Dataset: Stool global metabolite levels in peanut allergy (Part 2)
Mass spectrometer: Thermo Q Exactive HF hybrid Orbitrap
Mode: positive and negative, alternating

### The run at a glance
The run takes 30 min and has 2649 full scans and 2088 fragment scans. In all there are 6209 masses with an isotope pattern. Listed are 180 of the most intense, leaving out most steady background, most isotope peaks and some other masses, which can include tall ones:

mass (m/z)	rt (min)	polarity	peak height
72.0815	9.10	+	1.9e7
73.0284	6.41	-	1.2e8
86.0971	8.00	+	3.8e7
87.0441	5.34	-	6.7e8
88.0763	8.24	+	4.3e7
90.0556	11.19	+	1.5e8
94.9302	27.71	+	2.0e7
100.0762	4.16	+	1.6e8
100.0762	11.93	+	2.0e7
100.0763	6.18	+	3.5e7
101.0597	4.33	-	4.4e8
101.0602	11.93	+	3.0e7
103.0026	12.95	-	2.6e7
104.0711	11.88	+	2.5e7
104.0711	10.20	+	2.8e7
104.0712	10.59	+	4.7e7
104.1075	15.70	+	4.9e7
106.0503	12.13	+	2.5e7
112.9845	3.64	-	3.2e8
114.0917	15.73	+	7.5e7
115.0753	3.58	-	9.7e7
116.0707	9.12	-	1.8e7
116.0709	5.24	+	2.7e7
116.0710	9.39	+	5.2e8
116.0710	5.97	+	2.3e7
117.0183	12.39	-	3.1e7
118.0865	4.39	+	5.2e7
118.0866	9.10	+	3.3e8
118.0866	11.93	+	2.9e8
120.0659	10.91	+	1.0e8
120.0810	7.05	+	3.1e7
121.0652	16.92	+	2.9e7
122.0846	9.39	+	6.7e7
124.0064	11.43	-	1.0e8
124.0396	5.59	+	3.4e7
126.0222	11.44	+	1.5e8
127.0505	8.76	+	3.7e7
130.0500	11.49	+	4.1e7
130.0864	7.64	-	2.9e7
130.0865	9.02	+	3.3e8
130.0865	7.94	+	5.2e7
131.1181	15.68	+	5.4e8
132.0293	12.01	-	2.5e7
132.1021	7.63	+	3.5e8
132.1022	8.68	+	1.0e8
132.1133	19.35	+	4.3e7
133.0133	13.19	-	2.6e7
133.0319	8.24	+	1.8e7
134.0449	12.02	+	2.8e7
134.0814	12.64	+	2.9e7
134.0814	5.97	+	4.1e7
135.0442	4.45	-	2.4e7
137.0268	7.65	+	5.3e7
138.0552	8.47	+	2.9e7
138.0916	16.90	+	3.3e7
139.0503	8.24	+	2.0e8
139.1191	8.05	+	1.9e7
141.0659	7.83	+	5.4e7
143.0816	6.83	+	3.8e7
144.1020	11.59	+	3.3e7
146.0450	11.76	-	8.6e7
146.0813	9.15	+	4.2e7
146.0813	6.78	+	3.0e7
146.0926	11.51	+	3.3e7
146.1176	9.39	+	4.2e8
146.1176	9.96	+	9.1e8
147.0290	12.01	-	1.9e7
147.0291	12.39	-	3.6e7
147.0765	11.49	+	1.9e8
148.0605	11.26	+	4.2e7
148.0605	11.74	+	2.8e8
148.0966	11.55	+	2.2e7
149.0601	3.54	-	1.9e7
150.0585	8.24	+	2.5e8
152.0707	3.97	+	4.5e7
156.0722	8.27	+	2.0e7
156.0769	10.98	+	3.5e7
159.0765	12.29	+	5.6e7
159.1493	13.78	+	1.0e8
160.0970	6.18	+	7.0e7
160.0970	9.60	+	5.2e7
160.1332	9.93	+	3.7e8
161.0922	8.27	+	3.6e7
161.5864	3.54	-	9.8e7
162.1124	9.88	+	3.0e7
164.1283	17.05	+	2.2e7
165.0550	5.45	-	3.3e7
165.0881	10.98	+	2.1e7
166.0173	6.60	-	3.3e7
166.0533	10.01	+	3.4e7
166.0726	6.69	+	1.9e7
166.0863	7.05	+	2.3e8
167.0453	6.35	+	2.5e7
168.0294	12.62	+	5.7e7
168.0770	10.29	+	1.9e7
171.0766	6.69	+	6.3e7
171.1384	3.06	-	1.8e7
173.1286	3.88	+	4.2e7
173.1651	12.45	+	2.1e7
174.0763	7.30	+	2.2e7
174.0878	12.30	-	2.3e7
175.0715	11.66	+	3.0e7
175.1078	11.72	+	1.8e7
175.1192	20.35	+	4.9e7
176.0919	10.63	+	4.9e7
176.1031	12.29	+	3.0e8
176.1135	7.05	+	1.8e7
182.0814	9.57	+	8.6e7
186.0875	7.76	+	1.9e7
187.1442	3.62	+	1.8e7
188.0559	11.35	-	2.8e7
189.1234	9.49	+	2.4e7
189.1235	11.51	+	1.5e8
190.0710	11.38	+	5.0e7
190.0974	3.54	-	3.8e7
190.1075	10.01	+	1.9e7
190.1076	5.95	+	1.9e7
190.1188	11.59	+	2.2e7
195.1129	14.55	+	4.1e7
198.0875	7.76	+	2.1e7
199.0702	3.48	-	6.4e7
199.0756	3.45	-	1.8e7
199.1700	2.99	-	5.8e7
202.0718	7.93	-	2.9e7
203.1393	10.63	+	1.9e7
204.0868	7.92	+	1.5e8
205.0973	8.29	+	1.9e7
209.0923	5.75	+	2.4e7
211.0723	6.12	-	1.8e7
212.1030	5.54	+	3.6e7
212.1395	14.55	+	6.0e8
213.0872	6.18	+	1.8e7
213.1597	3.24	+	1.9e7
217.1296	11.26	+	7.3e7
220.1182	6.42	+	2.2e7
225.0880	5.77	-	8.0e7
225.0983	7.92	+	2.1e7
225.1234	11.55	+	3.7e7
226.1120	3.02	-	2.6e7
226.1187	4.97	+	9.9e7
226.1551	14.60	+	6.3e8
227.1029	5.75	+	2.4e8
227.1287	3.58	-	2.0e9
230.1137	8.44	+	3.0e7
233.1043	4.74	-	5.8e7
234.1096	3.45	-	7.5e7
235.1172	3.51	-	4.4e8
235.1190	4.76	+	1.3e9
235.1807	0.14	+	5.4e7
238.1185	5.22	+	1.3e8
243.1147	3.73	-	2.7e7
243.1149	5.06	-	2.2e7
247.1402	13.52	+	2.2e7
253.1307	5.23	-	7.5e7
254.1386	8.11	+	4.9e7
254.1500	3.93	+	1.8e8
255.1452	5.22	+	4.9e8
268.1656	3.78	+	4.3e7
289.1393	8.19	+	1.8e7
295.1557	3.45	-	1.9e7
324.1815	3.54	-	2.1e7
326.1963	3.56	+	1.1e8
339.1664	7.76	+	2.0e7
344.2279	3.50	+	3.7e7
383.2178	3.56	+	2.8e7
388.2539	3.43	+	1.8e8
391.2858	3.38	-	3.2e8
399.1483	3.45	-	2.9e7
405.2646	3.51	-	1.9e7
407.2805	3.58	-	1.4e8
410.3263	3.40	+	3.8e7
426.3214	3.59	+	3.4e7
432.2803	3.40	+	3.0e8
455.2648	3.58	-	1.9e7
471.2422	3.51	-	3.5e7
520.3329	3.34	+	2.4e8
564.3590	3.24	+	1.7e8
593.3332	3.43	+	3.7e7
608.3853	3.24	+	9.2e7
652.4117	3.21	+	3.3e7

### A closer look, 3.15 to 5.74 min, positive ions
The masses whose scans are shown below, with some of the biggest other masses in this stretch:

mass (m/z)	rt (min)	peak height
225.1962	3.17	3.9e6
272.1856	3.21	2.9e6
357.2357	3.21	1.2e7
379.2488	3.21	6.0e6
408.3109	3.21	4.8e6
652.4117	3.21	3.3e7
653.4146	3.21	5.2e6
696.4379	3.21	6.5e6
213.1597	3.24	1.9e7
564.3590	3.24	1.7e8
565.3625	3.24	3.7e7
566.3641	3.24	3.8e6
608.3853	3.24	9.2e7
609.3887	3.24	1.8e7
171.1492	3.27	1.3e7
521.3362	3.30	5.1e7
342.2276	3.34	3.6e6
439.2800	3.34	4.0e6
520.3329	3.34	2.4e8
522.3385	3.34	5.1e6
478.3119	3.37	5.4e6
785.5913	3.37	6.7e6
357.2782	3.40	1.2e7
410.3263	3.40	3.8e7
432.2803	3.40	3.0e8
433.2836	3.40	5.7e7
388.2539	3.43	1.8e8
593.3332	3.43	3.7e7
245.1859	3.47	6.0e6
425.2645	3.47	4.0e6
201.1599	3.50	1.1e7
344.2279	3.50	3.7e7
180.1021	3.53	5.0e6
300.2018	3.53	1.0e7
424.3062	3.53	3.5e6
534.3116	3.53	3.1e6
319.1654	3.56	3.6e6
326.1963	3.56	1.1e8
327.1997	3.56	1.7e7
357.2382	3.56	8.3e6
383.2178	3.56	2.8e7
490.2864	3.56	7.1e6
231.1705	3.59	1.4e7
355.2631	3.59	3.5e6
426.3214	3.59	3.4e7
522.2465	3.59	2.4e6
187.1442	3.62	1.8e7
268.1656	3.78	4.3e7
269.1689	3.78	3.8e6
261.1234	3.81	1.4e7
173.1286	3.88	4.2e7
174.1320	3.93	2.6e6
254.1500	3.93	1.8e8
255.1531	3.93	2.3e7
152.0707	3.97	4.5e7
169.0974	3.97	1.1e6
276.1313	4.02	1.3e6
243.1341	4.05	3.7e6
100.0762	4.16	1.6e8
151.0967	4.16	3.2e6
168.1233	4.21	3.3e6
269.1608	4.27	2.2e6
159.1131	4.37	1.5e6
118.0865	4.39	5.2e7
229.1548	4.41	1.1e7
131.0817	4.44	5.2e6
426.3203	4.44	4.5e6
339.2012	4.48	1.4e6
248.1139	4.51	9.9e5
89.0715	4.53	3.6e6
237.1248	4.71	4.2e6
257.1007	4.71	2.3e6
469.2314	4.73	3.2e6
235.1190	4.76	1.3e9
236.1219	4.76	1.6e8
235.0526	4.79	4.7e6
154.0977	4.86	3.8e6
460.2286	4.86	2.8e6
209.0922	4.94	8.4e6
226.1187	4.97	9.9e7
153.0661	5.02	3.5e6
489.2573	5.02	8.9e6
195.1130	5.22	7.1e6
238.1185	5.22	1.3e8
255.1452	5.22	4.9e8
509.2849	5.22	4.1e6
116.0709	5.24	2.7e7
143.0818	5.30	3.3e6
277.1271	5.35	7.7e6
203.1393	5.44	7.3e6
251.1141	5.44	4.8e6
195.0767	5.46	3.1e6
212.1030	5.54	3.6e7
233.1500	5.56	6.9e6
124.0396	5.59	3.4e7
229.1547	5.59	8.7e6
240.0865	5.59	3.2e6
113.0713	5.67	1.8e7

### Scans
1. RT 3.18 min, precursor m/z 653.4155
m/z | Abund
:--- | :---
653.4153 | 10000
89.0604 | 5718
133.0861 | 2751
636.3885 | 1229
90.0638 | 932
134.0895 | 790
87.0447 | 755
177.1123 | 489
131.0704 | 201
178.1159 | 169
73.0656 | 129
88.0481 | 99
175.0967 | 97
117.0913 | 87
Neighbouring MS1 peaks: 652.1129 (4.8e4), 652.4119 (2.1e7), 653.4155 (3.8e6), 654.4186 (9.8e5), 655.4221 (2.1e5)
Likely HO-PEG14-OH, OCCOCCOCCOCCOCCOCCOCCOCCOCCOCCOCCOCCOCCOCCO (C28H58O15, [M+NH4]+). Likely class: Organooxygen compounds. What was isolated is the M+1 isotope of that ion.

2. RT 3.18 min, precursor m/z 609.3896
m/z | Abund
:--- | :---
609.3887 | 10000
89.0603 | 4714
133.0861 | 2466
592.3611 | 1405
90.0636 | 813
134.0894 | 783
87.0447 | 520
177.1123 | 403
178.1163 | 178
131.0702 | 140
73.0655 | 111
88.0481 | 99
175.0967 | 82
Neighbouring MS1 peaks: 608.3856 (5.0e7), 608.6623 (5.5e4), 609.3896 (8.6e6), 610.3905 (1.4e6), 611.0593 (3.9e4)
Best structure, with high confidence: HO-PEG13-OH, OCCOCCOCCOCCOCCOCCOCCOCCOCCOCCOCCOCCOCCO (C26H54O14, [M+NH4]+). Likely class: Organooxygen compounds. What was isolated is the M+1 isotope of that ion.

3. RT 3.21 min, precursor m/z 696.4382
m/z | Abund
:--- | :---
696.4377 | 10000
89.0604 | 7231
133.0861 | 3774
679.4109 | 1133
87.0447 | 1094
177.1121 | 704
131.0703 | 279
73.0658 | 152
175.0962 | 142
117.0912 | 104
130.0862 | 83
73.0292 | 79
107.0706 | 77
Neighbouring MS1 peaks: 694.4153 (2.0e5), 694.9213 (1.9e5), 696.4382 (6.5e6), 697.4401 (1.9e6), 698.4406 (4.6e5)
Likely HO-PEG15-OH, OCCOCCOCCOCCOCCOCCOCCOCCOCCOCCOCCOCCOCCOCCOCCO (C30H62O16, [M+NH4]+).
Assigned peaks: 87.0447 = C4H7O2+; 89.0604 = C4H9O2+; 133.0861 = C6H13O3+; 177.1121 = C8H17O4+; 679.4109 = C30H63O16+; 696.4377 = C30H66NO16+ precursor
Candidates for C30H62O16 [M+NH4]+, with the chance of each: HO-PEG15-OH, OCCOCCOCCOCCOCCOCCOCCOCCOCCOCCOCCOCCOCCOCCOCCO 0.89; other 0.11

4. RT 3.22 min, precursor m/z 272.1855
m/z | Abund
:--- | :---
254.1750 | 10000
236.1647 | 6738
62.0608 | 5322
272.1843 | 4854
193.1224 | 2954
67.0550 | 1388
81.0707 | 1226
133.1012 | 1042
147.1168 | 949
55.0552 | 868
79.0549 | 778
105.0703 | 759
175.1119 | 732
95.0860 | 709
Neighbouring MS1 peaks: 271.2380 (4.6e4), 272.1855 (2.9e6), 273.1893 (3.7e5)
Tentatively the lipid NAE 12:2;O2 (C14H25NO4, [M+H]+).
Assigned peaks: 55.0552 = C4H7+; 62.0608 = C2H8NO+; 67.0550 = C5H7+; 79.0549 = C6H7+; 81.0707 = C6H9+; 95.0860 = C7H11+; 105.0703 = C8H9+; 133.1012 = C10H13+; 147.1168 = C11H15+; 175.1119 = C12H15O+; 193.1224 = C12H17O2+; 236.1647 = C14H22NO2+; 254.1750 = C14H24NO3+; 272.1843 = C14H26NO4+ precursor

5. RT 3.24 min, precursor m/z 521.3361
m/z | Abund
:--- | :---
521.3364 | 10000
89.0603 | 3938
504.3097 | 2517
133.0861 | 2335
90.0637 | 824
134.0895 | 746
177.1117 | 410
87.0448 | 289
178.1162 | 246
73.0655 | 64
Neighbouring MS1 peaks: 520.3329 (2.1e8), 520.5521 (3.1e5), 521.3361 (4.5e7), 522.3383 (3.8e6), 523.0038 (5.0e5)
Likely undecaethylene glycol, OCCOCCOCCOCCOCCOCCOCCOCCOCCOCCOCCO (C22H46O12, [M+NH4]+). What was isolated is the M+1 isotope of that ion.

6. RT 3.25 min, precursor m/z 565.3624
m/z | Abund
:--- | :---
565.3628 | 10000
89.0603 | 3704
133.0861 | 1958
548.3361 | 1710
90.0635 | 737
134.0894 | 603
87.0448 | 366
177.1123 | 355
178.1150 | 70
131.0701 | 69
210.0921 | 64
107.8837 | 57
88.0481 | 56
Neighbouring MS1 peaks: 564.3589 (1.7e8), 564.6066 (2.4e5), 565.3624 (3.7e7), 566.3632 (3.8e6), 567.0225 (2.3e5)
Best structure, with high confidence: dodecaethylene glycol, OCCOCCOCCOCCOCCOCCOCCOCCOCCOCCOCCOCCO (C24H50O13, [M+NH4]+). Likely class: Organooxygen compounds. What was isolated is the M+1 isotope of that ion.

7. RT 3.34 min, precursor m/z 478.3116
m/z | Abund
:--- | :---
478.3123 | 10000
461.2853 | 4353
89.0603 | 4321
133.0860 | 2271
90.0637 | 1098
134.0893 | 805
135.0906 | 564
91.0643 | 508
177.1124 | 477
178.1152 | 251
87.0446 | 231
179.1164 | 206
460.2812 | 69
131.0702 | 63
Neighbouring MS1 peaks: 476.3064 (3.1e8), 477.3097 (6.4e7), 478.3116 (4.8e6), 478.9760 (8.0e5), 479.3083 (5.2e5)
Neutral losses: NH3 to 461.2853. Formula candidates: C22H44N3O8+, score 0.60. If C22H44N3O8+: fragments: 461.2853 C22H41N2O8+, 177.1124 C8H17O4+, 133.0860 C6H13O3+, 89.0603 C4H9O2+, 87.0446 C4H7O2+. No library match.

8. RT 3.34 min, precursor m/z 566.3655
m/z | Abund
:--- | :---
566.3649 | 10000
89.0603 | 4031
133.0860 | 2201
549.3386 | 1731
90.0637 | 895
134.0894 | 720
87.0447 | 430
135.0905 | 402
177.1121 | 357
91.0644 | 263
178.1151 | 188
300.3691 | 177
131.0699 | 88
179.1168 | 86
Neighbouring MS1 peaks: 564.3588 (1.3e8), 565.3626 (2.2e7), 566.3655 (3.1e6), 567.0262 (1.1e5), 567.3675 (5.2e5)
[M+NH4]+ of C24H50O13; best candidate, uncertain: dodecaethylene glycol, OCCOCCOCCOCCOCCOCCOCCOCCOCCOCCOCCOCCO. What was isolated is the M+2 isotope of that ion.

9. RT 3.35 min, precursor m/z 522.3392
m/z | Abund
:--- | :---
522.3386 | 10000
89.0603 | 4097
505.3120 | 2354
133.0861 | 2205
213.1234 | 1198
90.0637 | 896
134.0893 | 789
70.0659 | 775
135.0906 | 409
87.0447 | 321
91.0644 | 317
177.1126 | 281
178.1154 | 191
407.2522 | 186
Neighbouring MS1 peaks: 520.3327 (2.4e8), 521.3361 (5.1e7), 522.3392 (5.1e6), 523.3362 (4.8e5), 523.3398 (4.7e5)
Likely undecaethylene glycol, OCCOCCOCCOCCOCCOCCOCCOCCOCCOCCOCCO (C22H46O12, [M+NH4]+). What was isolated is the M+2 isotope of that ion.

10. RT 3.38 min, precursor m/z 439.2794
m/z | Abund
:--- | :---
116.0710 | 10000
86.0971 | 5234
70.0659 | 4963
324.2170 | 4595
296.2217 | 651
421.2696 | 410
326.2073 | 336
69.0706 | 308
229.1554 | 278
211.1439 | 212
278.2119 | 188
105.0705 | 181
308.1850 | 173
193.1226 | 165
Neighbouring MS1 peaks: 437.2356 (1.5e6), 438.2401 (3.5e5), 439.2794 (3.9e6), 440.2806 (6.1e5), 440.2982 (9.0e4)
Ion C23H39N2O6+, likely [M+H]+ of C23H38N2O6; structure open.
Assigned peaks: 70.0659 = C4H8N+; 86.0971 = C5H12N+; 116.0710 = C5H10NO2+; 296.2217 = C17H30NO3+; 324.2170 = C18H30NO4+; 421.2696 = C23H37N2O5+
Candidates for C23H38N2O6 [M+H]+, with the chance of each: CCC(C)C(NC(=O)CC1CCC(=O)C1CCCCCO)C(=O)N1CCCC1C(=O)O (in silico) 0.12; other 0.88

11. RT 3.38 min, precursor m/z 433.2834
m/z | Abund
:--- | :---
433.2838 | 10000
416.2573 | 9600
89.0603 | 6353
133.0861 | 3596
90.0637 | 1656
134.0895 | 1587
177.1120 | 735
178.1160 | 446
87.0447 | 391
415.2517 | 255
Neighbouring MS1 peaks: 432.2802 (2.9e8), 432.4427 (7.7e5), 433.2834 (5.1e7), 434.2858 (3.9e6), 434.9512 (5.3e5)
Ion formula C18H42NO10+; adduct and structure open. What was isolated is the M+1 isotope of that ion.

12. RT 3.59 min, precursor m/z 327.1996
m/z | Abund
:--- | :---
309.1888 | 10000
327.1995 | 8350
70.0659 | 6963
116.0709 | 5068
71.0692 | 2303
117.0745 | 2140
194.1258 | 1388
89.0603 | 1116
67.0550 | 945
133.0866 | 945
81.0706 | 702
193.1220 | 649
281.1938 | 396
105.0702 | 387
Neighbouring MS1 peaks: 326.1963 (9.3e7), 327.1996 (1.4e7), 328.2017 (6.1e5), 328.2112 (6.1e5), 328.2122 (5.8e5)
Ion formula C17H28NO5+; adduct and structure open. What was isolated is the M+1 isotope of that ion.

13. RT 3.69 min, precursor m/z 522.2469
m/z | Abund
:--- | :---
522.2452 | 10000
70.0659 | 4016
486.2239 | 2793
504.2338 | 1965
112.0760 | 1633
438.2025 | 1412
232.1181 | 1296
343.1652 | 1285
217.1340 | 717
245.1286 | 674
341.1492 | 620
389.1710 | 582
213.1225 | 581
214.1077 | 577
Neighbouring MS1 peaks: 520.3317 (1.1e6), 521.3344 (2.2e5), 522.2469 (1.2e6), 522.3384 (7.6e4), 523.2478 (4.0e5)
Ion C25H36N3O9+, likely [M+H]+ of C25H35N3O9; structure open. Likely class: Carboxylic acids and derivatives. This scan alone may not settle the call.
Assigned peaks: 70.0659 = C4H8N+; 112.0760 = C6H10NO+; 214.1077 = C10H16NO4+; 217.1340 = C13H17N2O+; 232.1181 = C10H18NO5+; 245.1286 = C14H17N2O2+; 341.1492 = C19H21N2O4+; 343.1652 = C19H23N2O4+; 389.1710 = C20H25N2O6+; 438.2025 = C24H28N3O5+; 486.2239 = C25H32N3O7+; 504.2338 = C25H34N3O8+; 522.2452 = C25H36N3O9+ precursor
Candidates for C25H35N3O9 [M+H]+, with the chance of each: O=C(CNC(Cc1ccccc1)C(=O)N1CCCC1C(=O)N1CCCC1C(=O)O)C(O)C(O)C(O)CO (in silico) 0.12; O=C(O)C1CCCN1C(=O)C1CCCN1C(=O)C(Cc1ccccc1)NCC1(O)OC(CO)C(O)C1O (in silico) 0.03; other 0.85

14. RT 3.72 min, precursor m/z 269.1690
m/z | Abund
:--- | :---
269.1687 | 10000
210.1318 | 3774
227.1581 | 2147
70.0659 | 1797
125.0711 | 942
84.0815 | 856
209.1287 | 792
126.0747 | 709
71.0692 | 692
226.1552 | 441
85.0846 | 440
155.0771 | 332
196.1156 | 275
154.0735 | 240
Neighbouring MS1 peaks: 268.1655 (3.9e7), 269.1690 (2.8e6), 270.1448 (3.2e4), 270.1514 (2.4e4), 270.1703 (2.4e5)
Ion formula C13H22N3O3+; adduct and structure open. What was isolated is the M+1 isotope of that ion.

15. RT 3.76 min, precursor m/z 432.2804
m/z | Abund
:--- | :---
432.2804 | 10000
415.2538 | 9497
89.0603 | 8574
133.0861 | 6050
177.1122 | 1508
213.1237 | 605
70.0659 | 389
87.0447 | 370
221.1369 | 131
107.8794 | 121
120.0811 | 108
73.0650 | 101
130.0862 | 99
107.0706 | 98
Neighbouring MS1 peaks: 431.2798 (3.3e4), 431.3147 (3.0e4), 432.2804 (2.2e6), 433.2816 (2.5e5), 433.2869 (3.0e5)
Likely Nonaethylene glycol, OCCOCCOCCOCCOCCOCCOCCOCCOCCO (C18H38O10, [M+NH4]+). Likely class: Organooxygen compounds.
Assigned peaks: 89.0603 = C4H9O2+; 133.0861 = C6H13O3+; 177.1122 = C8H17O4+; 415.2538 = C18H39O10+; 432.2804 = C18H42NO10+ precursor
Candidates for C18H38O10 [M+NH4]+, with the chance of each: Nonaethylene glycol, OCCOCCOCCOCCOCCOCCOCCOCCOCCO 0.86; other 0.14

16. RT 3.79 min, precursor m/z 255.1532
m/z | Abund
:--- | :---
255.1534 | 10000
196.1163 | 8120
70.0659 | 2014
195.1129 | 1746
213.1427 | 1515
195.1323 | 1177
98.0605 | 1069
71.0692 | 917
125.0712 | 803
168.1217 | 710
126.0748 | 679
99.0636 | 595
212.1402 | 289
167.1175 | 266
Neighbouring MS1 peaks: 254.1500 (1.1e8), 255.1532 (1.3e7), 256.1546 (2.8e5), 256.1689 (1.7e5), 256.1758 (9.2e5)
Ion formula C12H20N3O3+; adduct and structure open. What was isolated is the M+1 isotope of that ion.

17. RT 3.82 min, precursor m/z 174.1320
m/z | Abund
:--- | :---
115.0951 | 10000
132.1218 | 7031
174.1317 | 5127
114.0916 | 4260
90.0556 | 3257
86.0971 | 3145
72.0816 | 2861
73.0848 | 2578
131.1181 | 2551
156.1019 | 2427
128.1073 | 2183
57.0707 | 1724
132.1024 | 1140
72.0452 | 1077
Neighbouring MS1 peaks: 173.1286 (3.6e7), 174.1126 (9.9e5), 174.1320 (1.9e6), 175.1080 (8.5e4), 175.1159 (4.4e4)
Ion formula C8H17N2O2+; adduct and structure open. Likely class: Carboxylic acids and derivatives. What was isolated is the M+1 isotope of that ion.

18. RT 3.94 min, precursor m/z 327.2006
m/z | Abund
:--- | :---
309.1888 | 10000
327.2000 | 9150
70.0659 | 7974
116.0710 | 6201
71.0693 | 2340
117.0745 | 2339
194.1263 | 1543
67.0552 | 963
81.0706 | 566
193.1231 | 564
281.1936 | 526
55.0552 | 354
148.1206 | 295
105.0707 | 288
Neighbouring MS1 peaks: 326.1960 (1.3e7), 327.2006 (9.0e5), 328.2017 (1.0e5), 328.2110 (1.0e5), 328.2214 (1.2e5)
Low-mass fragments fit 116.0710 C5H10NO2+, 81.0706 C6H9+, 70.0659 C4H8N+. Possible markers: 70.0659 (proline immonium). No formula scored well. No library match.

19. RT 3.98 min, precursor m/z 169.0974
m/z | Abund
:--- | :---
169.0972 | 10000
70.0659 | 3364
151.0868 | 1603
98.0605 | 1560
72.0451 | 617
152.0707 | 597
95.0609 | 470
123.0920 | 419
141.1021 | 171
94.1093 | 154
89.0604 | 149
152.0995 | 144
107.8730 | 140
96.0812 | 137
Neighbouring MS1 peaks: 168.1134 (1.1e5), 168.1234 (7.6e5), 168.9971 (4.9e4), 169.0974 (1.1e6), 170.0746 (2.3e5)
[M+H]+ of C8H12N2O2; best candidate, uncertain: Cyclo(-Ala-Pro), CC1N=C(O)C2CCCN2C1=O.
Assigned peaks: 70.0659 = C4H8N+; 72.0451 = C3H6NO+; 95.0609 = C5H7N2+; 96.0812 = C6H10N+; 98.0605 = C5H8NO+; 123.0920 = C7H11N2+; 141.1021 = C7H13N2O+; 151.0868 = C8H11N2O+; 152.0707 = C8H10NO2+; 169.0972 = C8H13N2O2+ precursor
Candidates for C8H12N2O2 [M+H]+, with the chance of each: Cyclo(-Ala-Pro), CC1N=C(O)C2CCCN2C1=O 0.63; N-prop-2-enoylpyrrolidine-2-carboxamide, C=CC(=O)NC(=O)C1CCCN1 0.04; other 0.33

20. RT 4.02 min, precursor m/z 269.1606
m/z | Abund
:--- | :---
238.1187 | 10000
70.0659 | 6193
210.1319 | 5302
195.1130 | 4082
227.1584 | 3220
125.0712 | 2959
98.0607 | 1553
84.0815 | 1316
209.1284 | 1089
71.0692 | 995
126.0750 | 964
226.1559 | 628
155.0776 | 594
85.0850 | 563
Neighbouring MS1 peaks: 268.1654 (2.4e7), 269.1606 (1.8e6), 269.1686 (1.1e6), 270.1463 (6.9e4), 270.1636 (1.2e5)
Neutral losses: CH5N to 238.1187. Low-mass fragments fit 125.0712 C6H9N2O+, 98.0607 C5H8NO+, 84.0815 C5H10N+, 70.0659 C4H8N+. Possible markers: 70.0659 (proline immonium). No formula scored well. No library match.

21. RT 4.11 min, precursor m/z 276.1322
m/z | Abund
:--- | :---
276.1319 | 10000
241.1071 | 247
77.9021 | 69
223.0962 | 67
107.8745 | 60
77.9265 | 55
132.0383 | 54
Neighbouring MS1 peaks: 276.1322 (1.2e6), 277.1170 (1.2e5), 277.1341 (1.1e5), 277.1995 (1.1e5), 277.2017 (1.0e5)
Ion formula C12H19N3NaO3+; adduct and structure open. Another ion of the same compound would help confirm this.

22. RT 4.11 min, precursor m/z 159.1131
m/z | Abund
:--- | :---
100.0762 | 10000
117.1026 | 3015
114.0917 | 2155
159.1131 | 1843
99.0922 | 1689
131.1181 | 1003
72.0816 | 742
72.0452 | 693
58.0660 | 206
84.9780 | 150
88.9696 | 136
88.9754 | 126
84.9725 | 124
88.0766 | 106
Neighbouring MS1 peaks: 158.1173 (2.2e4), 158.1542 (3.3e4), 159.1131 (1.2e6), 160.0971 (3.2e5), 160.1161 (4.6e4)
[M+H]+ of C7H14N2O2; best candidate, uncertain: N-(3-acetamidopropyl)acetamide, CC(=O)NCCCNC(C)=O. Likely class: Carboxylic acids and derivatives.
Assigned peaks: 72.0452 = C3H6NO+; 72.0816 = C4H10N+; 99.0922 = C5H11N2+; 100.0762 = C5H10NO+; 114.0917 = C6H12NO+; 117.1026 = C5H13N2O+; 131.1181 = C6H15N2O+; 159.1131 = C7H15N2O2+ precursor
Candidates for C7H14N2O2 [M+H]+, with the chance of each: N-(3-acetamidopropyl)acetamide, CC(=O)NCCCNC(C)=O 0.69; other 0.31

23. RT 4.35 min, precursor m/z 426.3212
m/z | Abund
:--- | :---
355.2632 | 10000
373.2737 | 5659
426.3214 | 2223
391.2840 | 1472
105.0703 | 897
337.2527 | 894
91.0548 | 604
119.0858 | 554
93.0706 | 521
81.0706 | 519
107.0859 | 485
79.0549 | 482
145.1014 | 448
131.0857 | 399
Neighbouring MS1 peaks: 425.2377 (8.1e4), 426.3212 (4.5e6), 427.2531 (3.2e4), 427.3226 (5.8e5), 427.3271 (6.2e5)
Likely Muricholic acid, CC(CCC(=O)O)C1CCC2C3C(O)C(O)C4CC(O)CCC4(C)C3CCC12C or a close isomer (C24H40O5, [M+NH4]+). Likely class: Steroids and steroid derivatives.
Assigned peaks: 79.0549 = C6H7+; 81.0706 = C6H9+; 91.0548 = C7H7+; 93.0706 = C7H9+; 105.0703 = C8H9+; 107.0859 = C8H11+; 119.0858 = C9H11+; 145.1014 = C11H13+; 337.2527 = C24H33O+; 355.2632 = C24H35O2+; 373.2737 = C24H37O3+; 391.2840 = C24H39O4+; 426.3214 = C24H44NO5+ precursor
Candidates for C24H40O5 [M+NH4]+, with the chance of each: Muricholic acid, CC(CCC(=O)O)C1CCC2C3C(O)C(O)C4CC(O)CCC4(C)C3CCC12C 0.34; CC(CCC(=O)O)C1CCC2C3C(O)CC4CC(O)CCC4(C)C3C(O)CC12C 0.05; other 0.61

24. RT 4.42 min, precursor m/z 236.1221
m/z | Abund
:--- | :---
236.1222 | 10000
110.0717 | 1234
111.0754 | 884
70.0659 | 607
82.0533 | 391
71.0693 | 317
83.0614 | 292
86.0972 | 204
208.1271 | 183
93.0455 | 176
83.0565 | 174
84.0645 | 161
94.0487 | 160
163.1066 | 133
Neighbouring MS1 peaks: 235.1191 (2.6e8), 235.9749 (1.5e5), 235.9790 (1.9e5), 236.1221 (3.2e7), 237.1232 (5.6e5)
Likely Cyclo(his-pro), O=C1C(Cc2cnc[nH]2)N=C(O)C2CCCN12 (C11H14N4O2, [M+H]+). Likely class: Carboxylic acids and derivatives. What was isolated is the M+1 isotope of that ion.

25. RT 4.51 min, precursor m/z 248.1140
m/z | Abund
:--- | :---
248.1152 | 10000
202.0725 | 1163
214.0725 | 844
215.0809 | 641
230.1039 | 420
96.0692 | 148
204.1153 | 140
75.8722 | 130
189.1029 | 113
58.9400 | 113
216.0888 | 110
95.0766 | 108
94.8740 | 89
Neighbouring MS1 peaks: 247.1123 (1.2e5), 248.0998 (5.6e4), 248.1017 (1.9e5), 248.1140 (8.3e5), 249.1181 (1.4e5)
Ion formula probably C11H14N5O2+.
Assigned peaks: 202.0725 = C9H8N5O+; 214.0725 = C10H8N5O+; 215.0809 = C10H9N5O+•; 216.0888 = C10H10N5O+; 230.1039 = C11H12N5O+; 248.1152 = C11H14N5O2+ precursor
Candidates for C11H13N5O2 [M+H]+, with the chance of each: CC(CO)c1cn2c3nc[nH]c3c(=O)n(C)c2n1 (in silico) 0.15; other 0.85

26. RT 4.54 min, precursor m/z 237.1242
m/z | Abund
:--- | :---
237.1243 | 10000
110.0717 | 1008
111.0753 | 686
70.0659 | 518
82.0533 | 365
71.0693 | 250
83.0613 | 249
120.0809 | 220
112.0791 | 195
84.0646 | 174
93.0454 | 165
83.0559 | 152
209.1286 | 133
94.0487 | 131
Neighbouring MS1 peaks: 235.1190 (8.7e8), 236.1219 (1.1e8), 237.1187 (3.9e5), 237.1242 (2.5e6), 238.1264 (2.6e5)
Neutral losses: CO to 209.1286. Low-mass fragments fit 120.0809 C8H10N+, 93.0454 C5H5N2+, 83.0613 C4H7N2+, 70.0659 C4H8N+. Possible markers: 120.0809 (phenylalanine immonium), 70.0659 (proline immonium). No formula scored well. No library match.

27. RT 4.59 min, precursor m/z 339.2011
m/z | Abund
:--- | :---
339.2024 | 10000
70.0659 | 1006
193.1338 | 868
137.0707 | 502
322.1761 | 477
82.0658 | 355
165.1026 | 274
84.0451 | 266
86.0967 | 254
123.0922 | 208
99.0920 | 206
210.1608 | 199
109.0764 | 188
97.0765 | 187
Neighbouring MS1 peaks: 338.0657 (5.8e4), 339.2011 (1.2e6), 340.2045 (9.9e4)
Neutral losses: NH3 to 322.1761. Low-mass fragments fit 165.1026 C9H13N2O+, 123.0922 C7H11N2+, 109.0764 C6H9N2+, 99.0920 C5H11N2+, 97.0765 C5H9N2+, 86.0967 C5H12N+, 84.0451 C4H6NO+, 82.0658 C5H8N+, 70.0659 C4H8N+. Possible markers: 86.0967 (leucine or isoleucine immonium), 84.0451 (glutamate or glutamine fragment), 70.0659 (proline immonium). Formula candidates: C14H28N4NaO4+, score 0.36. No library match.

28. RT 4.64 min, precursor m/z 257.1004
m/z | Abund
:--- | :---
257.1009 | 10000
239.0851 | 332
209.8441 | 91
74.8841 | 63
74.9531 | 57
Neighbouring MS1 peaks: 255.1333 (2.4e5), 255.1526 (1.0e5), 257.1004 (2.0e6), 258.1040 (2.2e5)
Ion formula C11H14N4NaO2+; adduct and structure open. Another ion of the same compound would help confirm this.

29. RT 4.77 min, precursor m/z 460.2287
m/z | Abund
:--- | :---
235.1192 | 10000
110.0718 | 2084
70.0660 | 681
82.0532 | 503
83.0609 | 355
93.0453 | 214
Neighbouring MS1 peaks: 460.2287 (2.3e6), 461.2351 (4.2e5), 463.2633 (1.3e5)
Formula candidates: C20H34N3O9+, score 0.59. Top candidate: [M+H]+ of C20H33N3O9. If C20H34N3O9+: fragments: 235.1192 C10H19O6+, 110.0718 C5H8N3+, 70.0660 C4H8N+. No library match.

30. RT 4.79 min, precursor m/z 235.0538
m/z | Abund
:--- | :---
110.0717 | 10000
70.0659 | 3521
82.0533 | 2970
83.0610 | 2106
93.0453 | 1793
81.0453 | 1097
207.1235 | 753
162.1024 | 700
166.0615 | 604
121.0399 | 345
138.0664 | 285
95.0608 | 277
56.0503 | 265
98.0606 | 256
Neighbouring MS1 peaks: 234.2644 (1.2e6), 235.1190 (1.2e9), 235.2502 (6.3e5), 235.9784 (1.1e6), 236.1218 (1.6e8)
Low-mass fragments fit 93.0453 C5H5N2+, 83.0610 C4H7N2+, 81.0453 C4H5N2+, 70.0659 C4H8N+. Possible markers: 70.0659 (proline immonium). No formula scored well. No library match. The spectrum may be mixed.

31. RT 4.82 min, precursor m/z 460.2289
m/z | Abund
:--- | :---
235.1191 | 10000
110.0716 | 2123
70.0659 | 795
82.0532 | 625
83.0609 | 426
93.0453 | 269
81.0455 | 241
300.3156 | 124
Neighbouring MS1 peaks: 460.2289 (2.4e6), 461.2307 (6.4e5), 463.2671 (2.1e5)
Formula candidates: C20H34N3O9+, score 0.59. Top candidate: [M+H]+ of C20H33N3O9. If C20H34N3O9+: peaks explained: 235.1191 C10H19O6+, 110.0716 C5H8N3+, 83.0609 C4H7N2+, 70.0659 C4H8N+. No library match.

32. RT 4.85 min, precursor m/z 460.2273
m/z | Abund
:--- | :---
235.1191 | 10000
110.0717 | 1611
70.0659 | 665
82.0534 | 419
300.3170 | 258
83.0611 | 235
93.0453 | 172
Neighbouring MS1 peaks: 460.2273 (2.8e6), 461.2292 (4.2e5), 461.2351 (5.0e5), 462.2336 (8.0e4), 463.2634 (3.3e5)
Low-mass fragments fit 110.0717 C5H8N3+, 70.0659 C4H8N+. Possible markers: 110.0717 (histidine immonium). No formula scored well. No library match.

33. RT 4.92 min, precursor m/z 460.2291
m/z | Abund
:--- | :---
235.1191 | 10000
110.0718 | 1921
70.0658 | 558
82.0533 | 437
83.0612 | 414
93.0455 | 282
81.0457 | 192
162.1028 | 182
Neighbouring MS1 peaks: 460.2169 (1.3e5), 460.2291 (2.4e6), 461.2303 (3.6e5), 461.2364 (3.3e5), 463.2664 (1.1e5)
Formula candidates: C20H34N3O9+, score 0.70. Top candidate: [M+H]+ of C20H33N3O9. If C20H34N3O9+: peaks explained: 235.1191 C10H19O6+, 110.0718 C5H8N3+, 83.0612 C4H7N2+, 70.0658 C4H8N+. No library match.

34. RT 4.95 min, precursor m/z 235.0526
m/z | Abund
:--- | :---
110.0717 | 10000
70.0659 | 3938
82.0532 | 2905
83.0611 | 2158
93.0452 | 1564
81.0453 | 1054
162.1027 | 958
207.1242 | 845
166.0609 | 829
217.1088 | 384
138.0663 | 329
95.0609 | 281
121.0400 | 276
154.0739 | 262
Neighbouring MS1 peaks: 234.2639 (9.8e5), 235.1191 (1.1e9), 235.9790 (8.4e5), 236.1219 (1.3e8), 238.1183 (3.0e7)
Low-mass fragments fit 93.0452 C5H5N2+, 83.0611 C4H7N2+, 81.0453 C4H5N2+, 70.0659 C4H8N+. Possible markers: 70.0659 (proline immonium). No formula scored well. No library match. The spectrum may be mixed.

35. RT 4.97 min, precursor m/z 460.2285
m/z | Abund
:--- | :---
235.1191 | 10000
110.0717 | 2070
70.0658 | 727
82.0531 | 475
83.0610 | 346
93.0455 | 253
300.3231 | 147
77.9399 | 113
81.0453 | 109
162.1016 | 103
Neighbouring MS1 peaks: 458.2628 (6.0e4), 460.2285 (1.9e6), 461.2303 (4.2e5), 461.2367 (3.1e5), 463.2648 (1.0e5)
Low-mass fragments fit 70.0658 C4H8N+. Formula candidates: C20H34N3O9+, score 0.26. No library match.

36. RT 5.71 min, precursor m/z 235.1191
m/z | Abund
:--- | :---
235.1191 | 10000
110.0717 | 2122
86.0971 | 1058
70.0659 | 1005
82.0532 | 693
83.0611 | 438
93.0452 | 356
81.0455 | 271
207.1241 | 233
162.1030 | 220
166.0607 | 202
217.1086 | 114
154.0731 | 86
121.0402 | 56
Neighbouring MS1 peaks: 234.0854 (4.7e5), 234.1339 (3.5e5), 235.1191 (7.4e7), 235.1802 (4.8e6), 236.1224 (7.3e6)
This mass peaks at the same time as that of scan 28, and the two masses fit one molecule, C11H14N4O2, as [M+Na]+ there and [M+H]+ here. C11H14N4O2, seen as [M+H]+. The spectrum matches Cyclo(his-pro), O=C1NC(Cc2cnc[nH]2)C(=O)N2CCCC12 (MSI level 2).
Assigned peaks: 70.0659 = C4H8N+; 81.0455 = C4H5N2+; 83.0611 = C4H7N2+; 93.0452 = C5H5N2+; 110.0717 = C5H8N3+; 121.0402 = C6H5N2O+; 162.1030 = C9H12N3+; 166.0607 = C7H8N3O2+; 207.1241 = C10H15N4O+; 217.1086 = C11H13N4O+; 235.1191 = C11H15N4O2+ precursor

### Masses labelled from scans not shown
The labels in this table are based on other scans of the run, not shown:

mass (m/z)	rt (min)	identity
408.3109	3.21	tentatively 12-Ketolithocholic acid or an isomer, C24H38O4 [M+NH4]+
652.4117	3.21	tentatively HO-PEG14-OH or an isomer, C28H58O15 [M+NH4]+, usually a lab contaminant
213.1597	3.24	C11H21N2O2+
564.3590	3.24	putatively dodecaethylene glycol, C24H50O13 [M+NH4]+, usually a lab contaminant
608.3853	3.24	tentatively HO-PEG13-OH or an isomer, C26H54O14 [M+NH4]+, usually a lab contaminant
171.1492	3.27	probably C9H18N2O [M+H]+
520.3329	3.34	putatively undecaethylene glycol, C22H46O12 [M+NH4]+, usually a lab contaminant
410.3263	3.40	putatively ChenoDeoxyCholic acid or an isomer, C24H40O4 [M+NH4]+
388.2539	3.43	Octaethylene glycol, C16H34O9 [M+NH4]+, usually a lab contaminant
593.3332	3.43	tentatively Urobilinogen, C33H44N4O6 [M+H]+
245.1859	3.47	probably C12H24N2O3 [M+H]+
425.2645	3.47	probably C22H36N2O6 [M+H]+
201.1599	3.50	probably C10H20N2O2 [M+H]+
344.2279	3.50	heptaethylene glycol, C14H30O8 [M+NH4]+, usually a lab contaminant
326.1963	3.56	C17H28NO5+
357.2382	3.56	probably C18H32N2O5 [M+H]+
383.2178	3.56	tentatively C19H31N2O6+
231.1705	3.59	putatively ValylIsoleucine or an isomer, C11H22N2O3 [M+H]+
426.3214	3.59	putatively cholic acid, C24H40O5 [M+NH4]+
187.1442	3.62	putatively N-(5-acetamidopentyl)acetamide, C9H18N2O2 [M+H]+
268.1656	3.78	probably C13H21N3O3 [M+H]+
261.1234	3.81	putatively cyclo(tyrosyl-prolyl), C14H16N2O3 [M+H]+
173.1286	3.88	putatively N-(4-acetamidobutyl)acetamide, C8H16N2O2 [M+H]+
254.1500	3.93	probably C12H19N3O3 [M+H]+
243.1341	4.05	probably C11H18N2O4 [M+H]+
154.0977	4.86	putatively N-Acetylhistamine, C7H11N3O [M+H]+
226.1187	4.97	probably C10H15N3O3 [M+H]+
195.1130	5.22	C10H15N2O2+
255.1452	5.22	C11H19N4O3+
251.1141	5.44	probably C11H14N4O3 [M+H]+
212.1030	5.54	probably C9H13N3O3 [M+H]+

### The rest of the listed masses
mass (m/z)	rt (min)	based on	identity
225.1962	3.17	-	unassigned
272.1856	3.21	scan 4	tentatively NAE 12:2;O2, C14H25NO4 [M+H]+
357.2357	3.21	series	likely a PEG-type polymer or detergent, one of a series with steps of C2H4O
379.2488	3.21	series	likely a PEG-type polymer or detergent, one of a series with steps of C2H4O
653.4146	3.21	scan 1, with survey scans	probably an isotope peak of 652.4117
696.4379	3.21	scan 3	likely HO-PEG15-OH, C30H62O16 [M+NH4]+, usually a lab contaminant
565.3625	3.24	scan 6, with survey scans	probably an isotope peak of 564.3590
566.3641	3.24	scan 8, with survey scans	probably an isotope peak of 564.3590
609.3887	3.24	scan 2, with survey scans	probably an isotope peak of 608.3853
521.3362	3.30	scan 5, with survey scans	probably an isotope peak of 520.3329
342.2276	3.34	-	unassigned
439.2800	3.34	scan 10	probably C23H38N2O6 [M+H]+
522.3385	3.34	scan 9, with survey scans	probably an isotope peak of 520.3329
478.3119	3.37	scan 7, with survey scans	probably an isotope peak of 476.3065
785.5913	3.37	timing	probably [2M+H]+ of the molecule that gives 410.3263 (putatively ChenoDeoxyCholic acid or an isomer)
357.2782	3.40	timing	probably [M+H-2H2O]+ of the molecule that gives 410.3263 (putatively ChenoDeoxyCholic acid or an isomer)
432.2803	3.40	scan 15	likely Nonaethylene glycol, C18H38O10 [M+NH4]+, usually a lab contaminant
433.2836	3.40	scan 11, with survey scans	probably an isotope peak of 432.2803
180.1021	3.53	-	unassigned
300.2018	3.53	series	likely a PEG-type polymer or detergent, one of a series with steps of C2H4O
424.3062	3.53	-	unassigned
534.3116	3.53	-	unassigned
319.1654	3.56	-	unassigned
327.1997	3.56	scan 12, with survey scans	probably an isotope peak of 326.1963
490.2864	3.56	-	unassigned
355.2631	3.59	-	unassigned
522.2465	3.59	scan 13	probably C25H35N3O9 [M+H]+
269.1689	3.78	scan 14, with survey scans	probably an isotope peak of 268.1656
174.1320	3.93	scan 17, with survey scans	probably an isotope peak of 173.1286
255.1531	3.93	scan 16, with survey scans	probably an isotope peak of 254.1500
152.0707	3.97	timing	probably [M+H-NH3]+ of the molecule that gives 169.0974 (tentatively Cyclo(-Ala-Pro))
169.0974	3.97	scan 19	tentatively Cyclo(-Ala-Pro), C8H12N2O2 [M+H]+
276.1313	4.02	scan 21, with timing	probably [M+Na]+ of the molecule that gives 254.1500 (C12H19N3O3)
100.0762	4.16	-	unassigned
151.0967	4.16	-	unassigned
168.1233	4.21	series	likely a PEG-type polymer or detergent, one of a series with steps of C2H4O
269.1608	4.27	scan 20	unassigned
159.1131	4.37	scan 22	tentatively N-(3-acetamidopropyl)acetamide, C7H14N2O2 [M+H]+
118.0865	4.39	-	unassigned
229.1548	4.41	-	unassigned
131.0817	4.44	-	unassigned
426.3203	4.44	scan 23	likely Muricholic acid or an isomer, C24H40O5 [M+NH4]+
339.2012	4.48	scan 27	unassigned
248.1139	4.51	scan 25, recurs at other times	tentatively C11H14N5O2+ (perhaps background, or a peak's tail)
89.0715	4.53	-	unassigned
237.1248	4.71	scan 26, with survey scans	probably an isotope peak of 235.1190
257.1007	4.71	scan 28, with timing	probably [M+Na]+ of the molecule that gives 235.1190 (putatively Cyclo(his-pro))
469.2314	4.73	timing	probably [2M+H]+ of the molecule that gives 235.1190 (putatively Cyclo(his-pro))
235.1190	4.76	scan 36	putatively Cyclo(his-pro), C11H14N4O2 [M+H]+
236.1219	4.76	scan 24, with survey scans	probably an isotope peak of 235.1190
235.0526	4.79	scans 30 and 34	unassigned
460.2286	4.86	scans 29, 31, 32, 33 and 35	unassigned
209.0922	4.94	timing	probably [M+H-NH3]+ of the molecule that gives 226.1187 (C10H15N3O3)
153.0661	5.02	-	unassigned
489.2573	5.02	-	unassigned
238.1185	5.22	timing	probably [M+H-NH3]+ of the molecule that gives 255.1452 (C11H18N4O3)
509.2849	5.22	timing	probably [2M+H]+ of the molecule that gives 255.1452 (C11H18N4O3)
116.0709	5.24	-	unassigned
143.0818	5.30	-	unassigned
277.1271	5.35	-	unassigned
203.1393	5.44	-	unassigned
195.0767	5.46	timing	probably [M+H-NH3]+ of the molecule that gives 212.1030 (C9H13N3O3)
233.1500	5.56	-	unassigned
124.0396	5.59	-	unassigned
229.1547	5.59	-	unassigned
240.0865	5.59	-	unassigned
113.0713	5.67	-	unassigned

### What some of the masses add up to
- At 3.40 min, 3 masses probably come from one molecule, putatively ChenoDeoxyCholic acid or an isomer (C24H40O4): 410.3263 [M+NH4]+, 357.2782 [M+H-2H2O]+ and 785.5913 [2M+H]+.
- At 3.93 min, 2 masses probably come from one molecule, C12H19N3O3: 254.1500 [M+H]+ and 276.1313 [M+Na]+.
- At 3.97 min, 2 masses probably come from one molecule, tentatively Cyclo(-Ala-Pro) (C8H12N2O2): 169.0974 [M+H]+ and 152.0707 [M+H-NH3]+.
- At 4.76 min, 3 masses probably come from one molecule, putatively Cyclo(his-pro) (C11H14N4O2): 235.1190 [M+H]+, 257.1007 [M+Na]+ and 469.2314 [2M+H]+.
- At 4.97 min, 2 masses probably come from one molecule, C10H15N3O3: 226.1187 [M+H]+ and 209.0922 [M+H-NH3]+.
- At 5.22 min, 3 masses probably come from one molecule, C11H18N4O3: 255.1452 [M+H]+, 509.2849 [2M+H]+ and 238.1185 [M+H-NH3]+.
- At 5.54 min, 2 masses probably come from one molecule, C9H13N3O3: 212.1030 [M+H]+ and 195.0767 [M+H-NH3]+.